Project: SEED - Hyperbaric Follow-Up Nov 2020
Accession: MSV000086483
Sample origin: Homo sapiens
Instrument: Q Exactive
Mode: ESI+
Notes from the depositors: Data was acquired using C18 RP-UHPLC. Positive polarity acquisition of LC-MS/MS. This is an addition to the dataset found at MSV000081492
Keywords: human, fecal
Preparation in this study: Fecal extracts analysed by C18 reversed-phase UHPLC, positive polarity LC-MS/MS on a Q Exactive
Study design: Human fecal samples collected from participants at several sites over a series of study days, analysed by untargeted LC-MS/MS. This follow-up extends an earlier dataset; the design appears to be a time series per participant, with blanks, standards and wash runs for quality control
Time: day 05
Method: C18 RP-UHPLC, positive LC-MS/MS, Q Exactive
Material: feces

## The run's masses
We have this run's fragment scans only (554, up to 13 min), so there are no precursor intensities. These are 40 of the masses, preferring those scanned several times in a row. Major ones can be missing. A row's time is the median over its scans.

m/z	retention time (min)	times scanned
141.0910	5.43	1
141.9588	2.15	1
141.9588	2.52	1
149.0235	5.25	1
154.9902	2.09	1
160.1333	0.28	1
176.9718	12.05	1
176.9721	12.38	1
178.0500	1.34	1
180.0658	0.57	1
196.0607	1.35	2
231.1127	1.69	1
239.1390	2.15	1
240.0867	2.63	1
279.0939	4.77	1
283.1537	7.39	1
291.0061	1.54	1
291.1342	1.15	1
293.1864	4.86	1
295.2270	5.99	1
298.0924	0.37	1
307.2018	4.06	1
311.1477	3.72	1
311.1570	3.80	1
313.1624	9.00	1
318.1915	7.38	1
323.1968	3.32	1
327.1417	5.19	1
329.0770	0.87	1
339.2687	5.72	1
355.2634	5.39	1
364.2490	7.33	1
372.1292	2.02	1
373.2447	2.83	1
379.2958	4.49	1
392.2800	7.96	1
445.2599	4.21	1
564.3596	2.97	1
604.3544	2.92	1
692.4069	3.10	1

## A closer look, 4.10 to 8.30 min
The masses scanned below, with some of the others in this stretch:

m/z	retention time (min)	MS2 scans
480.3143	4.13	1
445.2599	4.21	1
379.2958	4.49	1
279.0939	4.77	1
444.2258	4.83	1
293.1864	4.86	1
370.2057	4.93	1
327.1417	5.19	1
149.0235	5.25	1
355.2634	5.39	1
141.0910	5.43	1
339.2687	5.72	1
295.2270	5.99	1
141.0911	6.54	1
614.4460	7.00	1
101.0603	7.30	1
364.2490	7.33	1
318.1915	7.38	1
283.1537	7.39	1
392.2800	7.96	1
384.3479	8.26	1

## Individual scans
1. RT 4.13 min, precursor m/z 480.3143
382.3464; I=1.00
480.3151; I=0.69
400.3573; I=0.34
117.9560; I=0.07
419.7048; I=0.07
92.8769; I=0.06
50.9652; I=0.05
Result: Tentative composition C27H46NO4S+.

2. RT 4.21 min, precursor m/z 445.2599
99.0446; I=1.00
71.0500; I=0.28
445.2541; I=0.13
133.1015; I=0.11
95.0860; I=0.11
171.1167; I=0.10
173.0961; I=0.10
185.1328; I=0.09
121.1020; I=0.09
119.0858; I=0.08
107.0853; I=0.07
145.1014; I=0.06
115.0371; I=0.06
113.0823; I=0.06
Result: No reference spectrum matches. Tentative formulas, best first: C27H33N4O2+, score 0.33. Small ions: 173.0961 C12H13O+, 145.1014 C11H13+, 133.1015 C10H13+, 121.1020 C9H13+, 119.0858 C9H11+, 113.0823 C4H9N4+, 99.0446 C5H7O2+, 95.0860 C7H11+.

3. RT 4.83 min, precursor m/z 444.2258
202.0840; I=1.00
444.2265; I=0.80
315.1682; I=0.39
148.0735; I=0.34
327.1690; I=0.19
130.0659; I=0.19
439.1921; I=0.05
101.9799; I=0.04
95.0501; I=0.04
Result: Tentative composition C25H31N3NaO3+. (p = 0.89). Class: Indoles and derivatives.
Assigned peaks: 130.0659: C9H8N+ | 148.0735: C7H11NNaO+ | 202.0840: C10H13NNaO2+ | 315.1682: C16H24N2NaO3+ loss of C9H7N | 327.1690: C17H24N2NaO3+ loss of C8H7N | 444.2265: C25H31N3NaO3+ precursor

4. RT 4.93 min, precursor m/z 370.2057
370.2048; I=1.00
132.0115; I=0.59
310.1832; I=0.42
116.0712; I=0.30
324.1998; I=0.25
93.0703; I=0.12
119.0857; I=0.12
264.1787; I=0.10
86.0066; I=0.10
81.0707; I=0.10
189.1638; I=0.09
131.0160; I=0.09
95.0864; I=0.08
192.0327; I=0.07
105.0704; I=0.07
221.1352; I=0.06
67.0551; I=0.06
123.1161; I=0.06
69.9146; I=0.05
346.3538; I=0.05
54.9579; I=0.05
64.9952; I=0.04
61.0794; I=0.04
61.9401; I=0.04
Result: C19H32NO4S+; most likely C19H31NO4S as [M+H]+. No structure assigned. (p = 0.85). Class: Carboxylic acids and derivatives.
Assigned peaks: 67.0551: C5H7+ | 81.0707: C6H9+ | 86.0066: C3H4NS+ | 93.0703: C7H9+ | 95.0864: C7H11+ | 105.0704: C8H9+ | 116.0712: C5H10NO2+ | 119.0857: C9H11+ | 131.0160: C5H7O2S+ | 132.0115: C4H6NO2S+ | 189.1638: C14H21+ loss of C5H11NO4S | 192.0327: C6H10NO4S+ loss of C13H22 | 264.1787: C16H26NS+ loss of C3H6O4 | 324.1998: C18H30NO2S+ loss of CH2O2 | 370.2048: C19H32NO4S+ precursor

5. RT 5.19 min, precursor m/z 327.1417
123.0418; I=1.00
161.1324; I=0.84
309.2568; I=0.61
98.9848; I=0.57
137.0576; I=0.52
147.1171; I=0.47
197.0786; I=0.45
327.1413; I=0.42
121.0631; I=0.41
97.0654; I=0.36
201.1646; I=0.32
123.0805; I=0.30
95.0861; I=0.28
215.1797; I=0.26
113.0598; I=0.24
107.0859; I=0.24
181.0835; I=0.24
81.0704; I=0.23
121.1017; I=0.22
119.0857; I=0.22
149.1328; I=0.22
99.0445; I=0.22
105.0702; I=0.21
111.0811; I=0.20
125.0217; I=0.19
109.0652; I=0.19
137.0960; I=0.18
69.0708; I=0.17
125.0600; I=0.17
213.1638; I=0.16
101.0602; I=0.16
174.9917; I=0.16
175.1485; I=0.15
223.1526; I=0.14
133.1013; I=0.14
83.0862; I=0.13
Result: Tentative composition C14H24NaO7+. The call may need more than this one scan. (p = 0.72).
Assigned peaks: 69.0708: C5H9+ | 81.0704: C6H9+ | 83.0862: C6H11+ | 95.0861: C7H11+ | 97.0654: C6H9O+ | 99.0445: C5H7O2+ | 101.0602: C5H9O2+ | 105.0702: C8H9+ | 107.0859: C8H11+ | 109.0652: C7H9O+ | 111.0811: C7H11O+ | 113.0598: C6H9O2+ | 119.0857: C9H11+ | 121.0631: C6H10NaO+ | 121.1017: C9H13+ | 123.0418: C5H8NaO2+ | 123.0805: C8H11O+ | 125.0217: C4H6NaO3+ | 125.0600: C7H9O2+ | 133.1013: C10H13+ | 137.0576: C6H10NaO2+ loss of C8H14O5 | 137.0960: C9H13O+ loss of C5H11NaO6 | 147.1171: C11H15+ | 149.1328: C11H17+ loss of C3H7NaO7 | 161.1324: C12H17+ | 175.1485: C13H19+ | 181.0835: C8H14NaO3+ loss of C6H10O4 | 197.0786: C8H14NaO4+ loss of C6H10O3 | 327.1413: C14H24NaO7+ precursor

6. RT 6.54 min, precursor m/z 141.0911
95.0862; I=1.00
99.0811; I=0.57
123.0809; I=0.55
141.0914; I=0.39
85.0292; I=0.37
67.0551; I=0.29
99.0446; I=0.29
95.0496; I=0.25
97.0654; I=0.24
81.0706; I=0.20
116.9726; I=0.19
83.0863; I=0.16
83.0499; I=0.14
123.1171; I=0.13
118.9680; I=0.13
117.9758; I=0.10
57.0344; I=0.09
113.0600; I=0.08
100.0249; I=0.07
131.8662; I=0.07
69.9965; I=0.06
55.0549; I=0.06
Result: C8H13O2+; most likely C8H12O2 as [M+H]+. No structure assigned. (p = 0.86).
Assigned peaks: 55.0549: C4H7+ loss of C4H6O2 | 57.0344: C3H5O+ loss of C5H8O | 67.0551: C5H7+ loss of C3H6O2 | 81.0706: C6H9+ loss of C2H4O2 | 83.0499: C5H7O+ loss of C3H6O | 83.0863: C6H11+ loss of C2H2O2 | 85.0292: C4H5O2+ loss of C4H8 | 95.0496: C6H7O+ loss of C2H6O | 95.0862: C7H11+ loss of CH2O2 | 97.0654: C6H9O+ loss of C2H4O | 99.0446: C5H7O2+ loss of C3H6 | 99.0811: C6H11O+ loss of C2H2O | 113.0600: C6H9O2+ loss of C2H4 | 123.0809: C8H11O+ loss of H2O | 141.0914: C8H13O2+ precursor

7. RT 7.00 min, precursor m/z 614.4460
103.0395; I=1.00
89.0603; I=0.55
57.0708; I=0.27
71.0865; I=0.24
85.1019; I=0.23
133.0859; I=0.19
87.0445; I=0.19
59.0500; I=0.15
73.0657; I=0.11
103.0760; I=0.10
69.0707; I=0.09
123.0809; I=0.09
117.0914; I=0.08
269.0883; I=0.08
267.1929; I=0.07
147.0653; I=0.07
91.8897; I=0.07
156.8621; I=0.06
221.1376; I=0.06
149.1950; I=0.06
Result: Likely CCCCCCCCCCCCOCCOCCOCCOCCOCCOCCOCCOCCOCC(=O)O or a close isomer (C30H60O11, [M+NH4]+). (p = 0.72). Class: Carboxylic acids and derivatives.
Assigned peaks: 57.0708: C4H9+ | 59.0500: C3H7O+ | 69.0707: C5H9+ | 71.0865: C5H11+ | 73.0657: C4H9O+ | 85.1019: C6H13+ | 87.0445: C4H7O2+ | 89.0603: C4H9O2+ | 103.0395: C4H7O3+ | 103.0760: C5H11O2+ | 117.0914: C6H13O2+ | 123.0809: C8H11O+ | 133.0859: C6H13O3+ | 147.0653: C6H11O4+ | 269.0883: C9H17O9+

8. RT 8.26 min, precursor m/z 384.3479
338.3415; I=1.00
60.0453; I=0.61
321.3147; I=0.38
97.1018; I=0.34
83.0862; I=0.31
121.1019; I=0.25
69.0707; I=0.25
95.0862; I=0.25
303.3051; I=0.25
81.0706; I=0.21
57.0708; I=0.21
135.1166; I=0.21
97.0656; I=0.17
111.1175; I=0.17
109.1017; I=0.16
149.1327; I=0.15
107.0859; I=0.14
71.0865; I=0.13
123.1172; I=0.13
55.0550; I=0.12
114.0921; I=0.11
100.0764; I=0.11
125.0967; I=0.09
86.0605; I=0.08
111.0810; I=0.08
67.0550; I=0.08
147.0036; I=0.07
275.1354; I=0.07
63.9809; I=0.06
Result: C23H46NO3+; most likely C23H45NO3 as [M+H]+. No structure assigned. (p = 0.91).
Possible structures for C23H45NO3 [M+H]+ (probability): 23-amino-23-oxotricosanoic acid, NC(=O)CCCCCCCCCCCCCCCCCCCCCC(=O)O, p=24% | not listed, p=76%
Assigned peaks: 55.0550: C4H7+ | 57.0708: C4H9+ | 60.0453: C2H6NO+ | 67.0550: C5H7+ | 69.0707: C5H9+ | 71.0865: C5H11+ | 81.0706: C6H9+ | 83.0862: C6H11+ | 86.0605: C4H8NO+ | 95.0862: C7H11+ | 97.0656: C6H9O+ | 97.1018: C7H13+ | 100.0764: C5H10NO+ | 107.0859: C8H11+ | 109.1017: C8H13+ | 111.0810: C7H11O+ | 111.1175: C8H15+ | 114.0921: C6H12NO+ | 121.1019: C9H13+ | 123.1172: C9H15+ | 125.0967: C8H13O+ | 135.1166: C10H15+ | 149.1327: C11H17+ | 303.3051: C22H39+

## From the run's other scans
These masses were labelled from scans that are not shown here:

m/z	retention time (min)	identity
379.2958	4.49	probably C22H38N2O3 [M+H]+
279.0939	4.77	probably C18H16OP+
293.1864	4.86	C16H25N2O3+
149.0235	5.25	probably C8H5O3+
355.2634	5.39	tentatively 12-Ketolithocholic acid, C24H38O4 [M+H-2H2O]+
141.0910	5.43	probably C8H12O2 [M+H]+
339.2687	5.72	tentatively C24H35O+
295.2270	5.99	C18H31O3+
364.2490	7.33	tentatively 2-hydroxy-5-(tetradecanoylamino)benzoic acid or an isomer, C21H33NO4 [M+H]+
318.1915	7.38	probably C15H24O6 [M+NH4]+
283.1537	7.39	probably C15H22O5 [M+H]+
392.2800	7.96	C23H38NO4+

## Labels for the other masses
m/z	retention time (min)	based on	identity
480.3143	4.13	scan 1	tentatively C27H46NO4S+
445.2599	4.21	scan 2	no label
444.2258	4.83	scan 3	tentatively C25H31N3NaO3+
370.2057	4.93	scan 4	probably C19H31NO4S [M+H]+
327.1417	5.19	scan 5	tentatively C14H24NaO7+
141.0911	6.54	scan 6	probably C8H12O2 [M+H]+
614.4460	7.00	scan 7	likely CCCCCCCCCCCCOCCOCCOCCOCCOCCOCCOCCOCCOCC(=O)O or an isomer, C30H60O11 [M+NH4]+, usually a lab contaminant
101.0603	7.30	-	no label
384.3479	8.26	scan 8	probably C23H45NO3 [M+H]+